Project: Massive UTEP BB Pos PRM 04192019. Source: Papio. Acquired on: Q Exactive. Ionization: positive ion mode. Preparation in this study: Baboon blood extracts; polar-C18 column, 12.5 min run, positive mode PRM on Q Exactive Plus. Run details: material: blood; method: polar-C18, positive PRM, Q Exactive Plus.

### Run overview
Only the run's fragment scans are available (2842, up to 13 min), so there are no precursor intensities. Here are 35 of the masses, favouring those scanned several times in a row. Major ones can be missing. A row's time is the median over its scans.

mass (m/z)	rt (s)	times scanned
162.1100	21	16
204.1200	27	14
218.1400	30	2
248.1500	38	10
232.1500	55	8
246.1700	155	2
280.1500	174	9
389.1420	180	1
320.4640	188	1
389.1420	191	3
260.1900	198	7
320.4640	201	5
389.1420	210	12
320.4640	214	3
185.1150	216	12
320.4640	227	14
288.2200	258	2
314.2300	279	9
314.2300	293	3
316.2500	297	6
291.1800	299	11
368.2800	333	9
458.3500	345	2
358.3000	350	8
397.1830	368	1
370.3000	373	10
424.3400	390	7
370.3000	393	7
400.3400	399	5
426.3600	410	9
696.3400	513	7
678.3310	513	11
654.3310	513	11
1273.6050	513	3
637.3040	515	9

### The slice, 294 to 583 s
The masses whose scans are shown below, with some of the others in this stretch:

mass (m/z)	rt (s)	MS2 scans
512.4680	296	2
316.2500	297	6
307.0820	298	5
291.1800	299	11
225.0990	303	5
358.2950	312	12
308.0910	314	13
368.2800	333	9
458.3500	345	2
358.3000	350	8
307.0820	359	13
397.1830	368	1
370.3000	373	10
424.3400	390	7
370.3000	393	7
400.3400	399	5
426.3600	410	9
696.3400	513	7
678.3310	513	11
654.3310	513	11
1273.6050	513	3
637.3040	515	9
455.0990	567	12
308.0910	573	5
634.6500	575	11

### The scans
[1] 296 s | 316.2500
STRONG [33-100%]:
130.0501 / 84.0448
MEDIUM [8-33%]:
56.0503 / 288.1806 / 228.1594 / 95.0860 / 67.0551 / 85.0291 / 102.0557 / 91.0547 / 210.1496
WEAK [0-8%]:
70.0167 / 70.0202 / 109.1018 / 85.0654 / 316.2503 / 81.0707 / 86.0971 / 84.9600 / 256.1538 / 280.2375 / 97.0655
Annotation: Best ion formula, uncertain: C17H34NO4+. This scan alone may not settle the call.
Annotated peaks: 56.0503 = C3H6N+ | 67.0551 = C5H7+ | 81.0707 = C6H9+ | 84.0448 = C4H6NO+ | 85.0291 = C4H5O2+ | 85.0654 = C5H9O+ | 86.0971 = C5H12N+ | 91.0547 = C7H7+ | 95.0860 = C7H11+ | 97.0655 = C6H9O+ | 102.0557 = C4H8NO2+ | 109.1018 = C8H13+ | 130.0501 = C5H8NO3+ | 228.1594 = C12H22NO3+ loss of C5H12O | 316.2503 = C17H34NO4+ precursor

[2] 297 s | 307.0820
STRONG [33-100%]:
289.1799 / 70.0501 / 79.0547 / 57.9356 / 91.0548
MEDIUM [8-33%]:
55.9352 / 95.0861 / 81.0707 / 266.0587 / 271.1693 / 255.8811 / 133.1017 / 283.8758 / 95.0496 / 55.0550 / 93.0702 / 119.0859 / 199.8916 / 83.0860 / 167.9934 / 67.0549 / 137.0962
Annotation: Best ion formula, uncertain: C16H11N4O3+. This spectrum alone may not be enough to confirm it.

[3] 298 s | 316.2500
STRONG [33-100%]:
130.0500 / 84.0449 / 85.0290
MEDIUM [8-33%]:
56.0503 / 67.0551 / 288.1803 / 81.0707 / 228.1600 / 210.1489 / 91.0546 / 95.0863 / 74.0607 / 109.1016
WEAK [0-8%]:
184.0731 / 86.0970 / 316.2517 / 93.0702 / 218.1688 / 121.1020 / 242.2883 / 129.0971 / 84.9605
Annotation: Best ion formula, uncertain: C17H34NO4+. This scan alone may not settle the call.
Annotated peaks: 56.0503 = C3H6N+ | 67.0551 = C5H7+ | 74.0607 = C3H8NO+ | 81.0707 = C6H9+ | 84.0449 = C4H6NO+ | 85.0290 = C4H5O2+ | 86.0970 = C5H12N+ | 91.0546 = C7H7+ | 93.0702 = C7H9+ | 95.0863 = C7H11+ | 109.1016 = C8H13+ | 121.1020 = C9H13+ | 130.0500 = C5H8NO3+ | 228.1600 = C12H22NO3+ loss of C5H12O | 316.2517 = C17H34NO4+ precursor

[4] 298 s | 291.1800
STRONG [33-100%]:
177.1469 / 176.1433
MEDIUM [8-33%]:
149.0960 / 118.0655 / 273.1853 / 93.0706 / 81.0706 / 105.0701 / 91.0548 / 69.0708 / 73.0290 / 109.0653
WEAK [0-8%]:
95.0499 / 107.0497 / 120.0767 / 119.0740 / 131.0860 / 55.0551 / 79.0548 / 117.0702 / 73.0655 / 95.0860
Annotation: The ion is C14H27O6+. This scan alone may not settle the call.

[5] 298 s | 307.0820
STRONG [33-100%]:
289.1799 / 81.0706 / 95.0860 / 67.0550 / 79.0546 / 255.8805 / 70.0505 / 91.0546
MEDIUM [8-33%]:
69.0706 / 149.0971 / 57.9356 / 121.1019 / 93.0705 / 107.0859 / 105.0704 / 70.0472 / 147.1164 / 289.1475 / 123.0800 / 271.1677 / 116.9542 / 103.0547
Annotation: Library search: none. Formula: undetermined. Low-mass fragments fit 121.1019 C9H13+, 107.0859 C8H11+, 105.0704 C8H9+, 103.0547 C8H7+, 95.0860 C7H11+, 93.0705 C7H9+, 91.0546 C7H7+, 81.0706 C6H9+, 79.0546 C6H7+, 69.0706 C5H9+, 67.0550 C5H7+.

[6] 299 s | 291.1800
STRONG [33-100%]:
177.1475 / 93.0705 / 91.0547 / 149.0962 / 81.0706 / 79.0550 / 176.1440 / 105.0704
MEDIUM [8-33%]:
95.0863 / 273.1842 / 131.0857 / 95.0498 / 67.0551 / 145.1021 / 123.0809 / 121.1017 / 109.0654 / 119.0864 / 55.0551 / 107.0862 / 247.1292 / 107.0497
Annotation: Likely formula C14H26O6 ([M+H]+, ion C14H27O6+). This scan alone may not settle the call.
Candidates for C14H26O6 [M+H]+, with the chance of each: 6-[2-(2-butoxyethoxy)ethoxy]-6-oxohexanoic acid, CCCCOCCOCCOC(=O)CCCCC(=O)O, p=42% | not listed, p=58%
Annotated peaks: 55.0551 = C4H7+ | 67.0551 = C5H7+ | 79.0550 = C6H7+ | 81.0706 = C6H9+ | 91.0547 = C7H7+ | 93.0705 = C7H9+ | 95.0498 = C6H7O+ | 95.0863 = C7H11+ | 105.0704 = C8H9+ | 107.0497 = C7H7O+ | 107.0862 = C8H11+ | 109.0654 = C7H9O+ | 119.0864 = C9H11+ | 121.1017 = C9H13+ | 123.0809 = C8H11O+ | 131.0857 = C10H11+ | 145.1021 = C11H13+ | 149.0962 = C10H13O+ | 177.1475 = C9H21O3+

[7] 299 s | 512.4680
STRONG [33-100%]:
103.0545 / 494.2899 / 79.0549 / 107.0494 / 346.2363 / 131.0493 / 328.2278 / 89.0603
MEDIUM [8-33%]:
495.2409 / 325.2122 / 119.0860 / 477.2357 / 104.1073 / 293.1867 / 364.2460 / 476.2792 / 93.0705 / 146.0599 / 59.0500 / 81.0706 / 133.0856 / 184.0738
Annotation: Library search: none. Formula: undetermined. Low-mass fragments fit 119.0860 C9H11+, 104.1073 C5H14NO+, 103.0545 C8H7+, 93.0705 C7H9+, 89.0603 C4H9O2+, 81.0706 C6H9+, 79.0549 C6H7+, 59.0500 C3H7O+.

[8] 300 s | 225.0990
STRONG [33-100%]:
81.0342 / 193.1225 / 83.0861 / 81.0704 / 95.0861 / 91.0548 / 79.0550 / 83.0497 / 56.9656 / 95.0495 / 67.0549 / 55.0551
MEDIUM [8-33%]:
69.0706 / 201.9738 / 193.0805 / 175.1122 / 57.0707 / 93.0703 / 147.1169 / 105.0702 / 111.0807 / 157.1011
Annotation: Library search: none. Formula: undetermined. Low-mass fragments fit 105.0702 C8H9+, 95.0861 C7H11+, 93.0703 C7H9+, 91.0548 C7H7+, 83.0861 C6H11+, 81.0704 C6H9+, 79.0550 C6H7+, 69.0706 C5H9+, 67.0549 C5H7+, 57.0707 C4H9+, 55.0551 C4H7+.

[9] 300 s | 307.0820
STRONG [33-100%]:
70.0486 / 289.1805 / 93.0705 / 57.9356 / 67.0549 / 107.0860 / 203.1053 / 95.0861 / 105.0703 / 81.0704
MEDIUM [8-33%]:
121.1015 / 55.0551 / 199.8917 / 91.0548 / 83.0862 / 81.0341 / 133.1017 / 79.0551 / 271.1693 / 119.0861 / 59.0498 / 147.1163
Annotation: Best ion formula, uncertain: C15H15O7+. This spectrum alone may not be enough to confirm it.
Annotated peaks: 55.0551 = C4H7+ | 59.0498 = C3H7O+ | 67.0549 = C5H7+ | 79.0551 = C6H7+ | 81.0341 = C5H5O+ | 81.0704 = C6H9+ | 91.0548 = C7H7+ | 93.0705 = C7H9+ | 95.0861 = C7H11+ | 105.0703 = C8H9+ | 107.0860 = C8H11+ | 119.0861 = C9H11+

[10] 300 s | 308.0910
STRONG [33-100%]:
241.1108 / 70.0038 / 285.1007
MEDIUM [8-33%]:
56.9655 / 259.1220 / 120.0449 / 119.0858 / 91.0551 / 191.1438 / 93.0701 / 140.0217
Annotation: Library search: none. Formula: undetermined. Low-mass fragments fit 119.0858 C9H11+, 93.0701 C7H9+, 91.0551 C7H7+.

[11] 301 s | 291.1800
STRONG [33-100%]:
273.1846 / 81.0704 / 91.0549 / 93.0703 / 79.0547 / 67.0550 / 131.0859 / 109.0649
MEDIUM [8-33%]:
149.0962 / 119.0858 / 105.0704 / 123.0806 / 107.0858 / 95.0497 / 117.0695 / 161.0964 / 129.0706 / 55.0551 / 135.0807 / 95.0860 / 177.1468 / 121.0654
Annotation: Best ion formula, uncertain: C14H27O6+.
Annotated peaks: 55.0551 = C4H7+ | 67.0550 = C5H7+ | 79.0547 = C6H7+ | 81.0704 = C6H9+ | 91.0549 = C7H7+ | 93.0703 = C7H9+ | 95.0497 = C6H7O+ | 95.0860 = C7H11+ | 105.0704 = C8H9+ | 107.0858 = C8H11+ | 109.0649 = C7H9O+ | 117.0695 = C9H9+ | 119.0858 = C9H11+ | 121.0654 = C8H9O+ | 123.0806 = C8H11O+ | 129.0706 = C10H9+ | 131.0859 = C10H11+ | 135.0807 = C9H11O+ | 149.0962 = C10H13O+ | 161.0964 = C11H13O+

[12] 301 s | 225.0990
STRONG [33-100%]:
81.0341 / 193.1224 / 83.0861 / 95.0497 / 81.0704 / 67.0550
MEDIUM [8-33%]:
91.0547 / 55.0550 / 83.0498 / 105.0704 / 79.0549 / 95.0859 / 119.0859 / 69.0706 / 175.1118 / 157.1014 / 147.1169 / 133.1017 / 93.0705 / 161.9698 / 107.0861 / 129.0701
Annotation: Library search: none. Formula: undetermined. Low-mass fragments fit 157.1014 C12H13+, 133.1017 C10H13+, 129.0701 C10H9+, 119.0859 C9H11+, 107.0861 C8H11+, 105.0704 C8H9+, 95.0859 C7H11+, 93.0705 C7H9+, 91.0547 C7H7+, 83.0861 C6H11+, 81.0704 C6H9+, 79.0549 C6H7+, 69.0706 C5H9+, 67.0550 C5H7+, 55.0550 C4H7+.

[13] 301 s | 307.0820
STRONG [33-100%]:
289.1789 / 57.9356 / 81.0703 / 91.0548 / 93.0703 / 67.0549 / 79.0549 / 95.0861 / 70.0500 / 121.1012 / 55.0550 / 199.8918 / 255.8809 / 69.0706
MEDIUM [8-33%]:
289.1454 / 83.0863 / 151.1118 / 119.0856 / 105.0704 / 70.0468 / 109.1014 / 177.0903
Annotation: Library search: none. Formula: undetermined. Low-mass fragments fit 109.1014 C8H13+, 105.0704 C8H9+, 95.0861 C7H11+, 93.0703 C7H9+, 91.0548 C7H7+, 83.0863 C6H11+, 81.0703 C6H9+, 79.0549 C6H7+, 69.0706 C5H9+, 67.0549 C5H7+, 55.0550 C4H7+.

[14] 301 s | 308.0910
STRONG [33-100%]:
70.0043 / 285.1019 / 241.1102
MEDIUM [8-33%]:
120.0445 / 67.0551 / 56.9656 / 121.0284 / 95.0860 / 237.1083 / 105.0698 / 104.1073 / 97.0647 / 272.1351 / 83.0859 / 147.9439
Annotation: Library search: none. Formula: undetermined. Low-mass fragments fit 104.1073 C5H14NO+, 95.0860 C7H11+, 83.0859 C6H11+, 67.0551 C5H7+.

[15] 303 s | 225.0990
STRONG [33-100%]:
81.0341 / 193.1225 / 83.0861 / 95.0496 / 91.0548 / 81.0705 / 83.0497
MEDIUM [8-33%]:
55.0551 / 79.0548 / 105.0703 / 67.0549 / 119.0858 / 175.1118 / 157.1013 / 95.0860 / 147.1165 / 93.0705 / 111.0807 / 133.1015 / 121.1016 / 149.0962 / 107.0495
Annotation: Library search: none. Formula: undetermined. Low-mass fragments fit 157.1013 C12H13+, 133.1015 C10H13+, 121.1016 C9H13+, 119.0858 C9H11+, 105.0703 C8H9+, 95.0860 C7H11+, 93.0705 C7H9+, 91.0548 C7H7+, 83.0861 C6H11+, 81.0705 C6H9+, 79.0548 C6H7+, 67.0549 C5H7+, 55.0551 C4H7+.

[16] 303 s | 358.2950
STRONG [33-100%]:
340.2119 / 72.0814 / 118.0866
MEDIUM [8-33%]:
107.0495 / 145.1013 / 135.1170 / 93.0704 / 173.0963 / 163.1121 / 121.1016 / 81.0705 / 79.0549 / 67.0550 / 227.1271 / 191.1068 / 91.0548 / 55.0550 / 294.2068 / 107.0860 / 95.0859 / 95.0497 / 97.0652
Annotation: Best ion formula, uncertain: C20H40NO4+. This scan alone may not settle the call.
Annotated peaks: 55.0550 = C4H7+ | 67.0550 = C5H7+ | 72.0814 = C4H10N+ | 79.0549 = C6H7+ | 81.0705 = C6H9+ | 91.0548 = C7H7+ | 93.0704 = C7H9+ | 95.0497 = C6H7O+ | 95.0859 = C7H11+ | 97.0652 = C6H9O+ | 107.0495 = C7H7O+ | 107.0860 = C8H11+ | 118.0866 = C5H12NO2+ | 121.1016 = C9H13+ | 135.1170 = C10H15+ | 145.1013 = C11H13+ | 163.1121 = C11H15O+ | 173.0963 = C12H13O+ | 191.1068 = C12H15O2+

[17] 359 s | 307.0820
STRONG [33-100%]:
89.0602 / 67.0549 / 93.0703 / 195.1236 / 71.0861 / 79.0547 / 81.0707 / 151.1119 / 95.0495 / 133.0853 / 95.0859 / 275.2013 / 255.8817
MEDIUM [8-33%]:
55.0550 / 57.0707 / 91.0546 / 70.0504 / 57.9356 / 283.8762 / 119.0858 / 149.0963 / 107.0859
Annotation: Best ion formula, uncertain: C15H15O7+. This spectrum alone may not be enough to confirm it.
Annotated peaks: 55.0550 = C4H7+ | 57.0707 = C4H9+ | 67.0549 = C5H7+ | 79.0547 = C6H7+ | 81.0707 = C6H9+ | 89.0602 = C4H9O2+ | 91.0546 = C7H7+ | 93.0703 = C7H9+ | 95.0495 = C6H7O+ | 95.0859 = C7H11+ | 107.0859 = C8H11+ | 119.0858 = C9H11+

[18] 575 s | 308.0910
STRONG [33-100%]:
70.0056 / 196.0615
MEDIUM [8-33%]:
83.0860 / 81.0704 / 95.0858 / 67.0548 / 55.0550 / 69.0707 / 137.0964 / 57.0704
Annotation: Best ion formula, uncertain: C18H14NO4+. This scan alone may not settle the call.

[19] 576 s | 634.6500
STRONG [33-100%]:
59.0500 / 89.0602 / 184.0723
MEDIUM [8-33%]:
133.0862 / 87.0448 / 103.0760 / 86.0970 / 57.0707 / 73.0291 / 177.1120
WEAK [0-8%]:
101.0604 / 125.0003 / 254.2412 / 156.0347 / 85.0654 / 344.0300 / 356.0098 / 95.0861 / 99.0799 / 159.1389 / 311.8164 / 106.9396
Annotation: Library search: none. Formula: undetermined. Low-mass fragments fit 95.0861 C7H11+, 89.0602 C4H9O2+, 87.0448 C4H7O2+, 86.0970 C5H12N+, 73.0291 C3H5O2+, 59.0500 C3H7O+, 57.0707 C4H9+.

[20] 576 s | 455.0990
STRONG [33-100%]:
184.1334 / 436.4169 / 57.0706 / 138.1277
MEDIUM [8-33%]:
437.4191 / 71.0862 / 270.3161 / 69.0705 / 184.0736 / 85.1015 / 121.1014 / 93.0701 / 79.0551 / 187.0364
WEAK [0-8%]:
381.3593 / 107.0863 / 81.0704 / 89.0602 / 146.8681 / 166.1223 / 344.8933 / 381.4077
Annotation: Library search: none. Formula: undetermined. Low-mass fragments fit 121.1014 C9H13+, 107.0863 C8H11+, 93.0701 C7H9+, 89.0602 C4H9O2+, 85.1015 C6H13+, 81.0704 C6H9+, 79.0551 C6H7+, 71.0862 C5H11+, 69.0705 C5H9+, 57.0706 C4H9+.

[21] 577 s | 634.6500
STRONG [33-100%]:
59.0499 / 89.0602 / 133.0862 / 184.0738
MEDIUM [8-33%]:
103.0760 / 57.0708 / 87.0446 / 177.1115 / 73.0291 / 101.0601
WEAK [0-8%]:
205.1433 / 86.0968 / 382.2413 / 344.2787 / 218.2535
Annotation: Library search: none. Formula: undetermined. Low-mass fragments fit 89.0602 C4H9O2+, 87.0446 C4H7O2+, 86.0968 C5H12N+, 73.0291 C3H5O2+, 59.0499 C3H7O+, 57.0708 C4H9+.

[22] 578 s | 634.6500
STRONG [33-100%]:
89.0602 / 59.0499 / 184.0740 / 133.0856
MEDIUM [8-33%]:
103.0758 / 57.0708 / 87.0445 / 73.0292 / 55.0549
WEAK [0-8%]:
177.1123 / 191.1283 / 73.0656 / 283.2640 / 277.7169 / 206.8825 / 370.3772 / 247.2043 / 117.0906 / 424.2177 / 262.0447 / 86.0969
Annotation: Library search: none. Formula: undetermined. Low-mass fragments fit 89.0602 C4H9O2+, 87.0445 C4H7O2+, 73.0292 C3H5O2+, 59.0499 C3H7O+, 57.0708 C4H9+, 55.0549 C4H7+.

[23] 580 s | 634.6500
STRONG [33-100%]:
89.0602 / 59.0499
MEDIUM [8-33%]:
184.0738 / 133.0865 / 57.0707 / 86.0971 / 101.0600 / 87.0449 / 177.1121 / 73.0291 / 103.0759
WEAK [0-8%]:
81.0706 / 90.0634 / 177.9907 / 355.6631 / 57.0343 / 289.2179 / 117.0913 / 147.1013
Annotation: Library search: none. Formula: undetermined. Low-mass fragments fit 89.0602 C4H9O2+, 87.0449 C4H7O2+, 86.0971 C5H12N+, 81.0706 C6H9+, 73.0291 C3H5O2+, 59.0499 C3H7O+, 57.0707 C4H9+, 57.0343 C3H5O+.

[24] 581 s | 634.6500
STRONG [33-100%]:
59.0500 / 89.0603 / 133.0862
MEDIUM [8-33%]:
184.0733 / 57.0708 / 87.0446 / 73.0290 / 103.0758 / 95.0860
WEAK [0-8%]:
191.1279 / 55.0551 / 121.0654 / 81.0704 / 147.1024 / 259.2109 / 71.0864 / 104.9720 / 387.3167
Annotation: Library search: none. Formula: undetermined. Low-mass fragments fit 95.0860 C7H11+, 89.0603 C4H9O2+, 87.0446 C4H7O2+, 81.0704 C6H9+, 73.0290 C3H5O2+, 71.0864 C5H11+, 59.0500 C3H7O+, 57.0708 C4H9+, 55.0551 C4H7+.

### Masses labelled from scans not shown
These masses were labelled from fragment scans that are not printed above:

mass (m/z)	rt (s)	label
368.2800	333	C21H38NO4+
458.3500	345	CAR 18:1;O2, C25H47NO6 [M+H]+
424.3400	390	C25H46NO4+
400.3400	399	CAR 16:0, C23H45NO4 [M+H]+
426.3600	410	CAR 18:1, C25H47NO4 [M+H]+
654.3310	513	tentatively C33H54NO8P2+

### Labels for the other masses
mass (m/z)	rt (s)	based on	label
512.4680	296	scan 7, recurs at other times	unlabelled (perhaps background, or a peak's tail)
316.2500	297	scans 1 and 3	tentatively C17H34NO4+
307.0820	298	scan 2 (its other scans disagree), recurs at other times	tentatively C16H11N4O3+ (perhaps background, or a peak's tail)
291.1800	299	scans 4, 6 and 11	probably C14H26O6 [M+H]+
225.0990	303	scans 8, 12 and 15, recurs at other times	unlabelled (perhaps background, or a peak's tail)
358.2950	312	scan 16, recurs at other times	tentatively C20H40NO4+ (perhaps background, or a peak's tail)
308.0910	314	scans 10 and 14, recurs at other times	unlabelled (perhaps background, or a peak's tail)
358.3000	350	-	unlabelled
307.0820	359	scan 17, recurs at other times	tentatively C15H15O7+ (perhaps background, or a peak's tail)
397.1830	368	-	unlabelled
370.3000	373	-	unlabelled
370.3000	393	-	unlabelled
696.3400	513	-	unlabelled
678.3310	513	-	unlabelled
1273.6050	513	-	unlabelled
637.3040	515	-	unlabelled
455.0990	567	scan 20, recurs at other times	unlabelled (perhaps background, or a peak's tail)
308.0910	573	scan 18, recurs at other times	tentatively C18H14NO4+ (perhaps background, or a peak's tail)
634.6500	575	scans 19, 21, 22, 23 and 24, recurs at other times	unlabelled (perhaps background, or a peak's tail)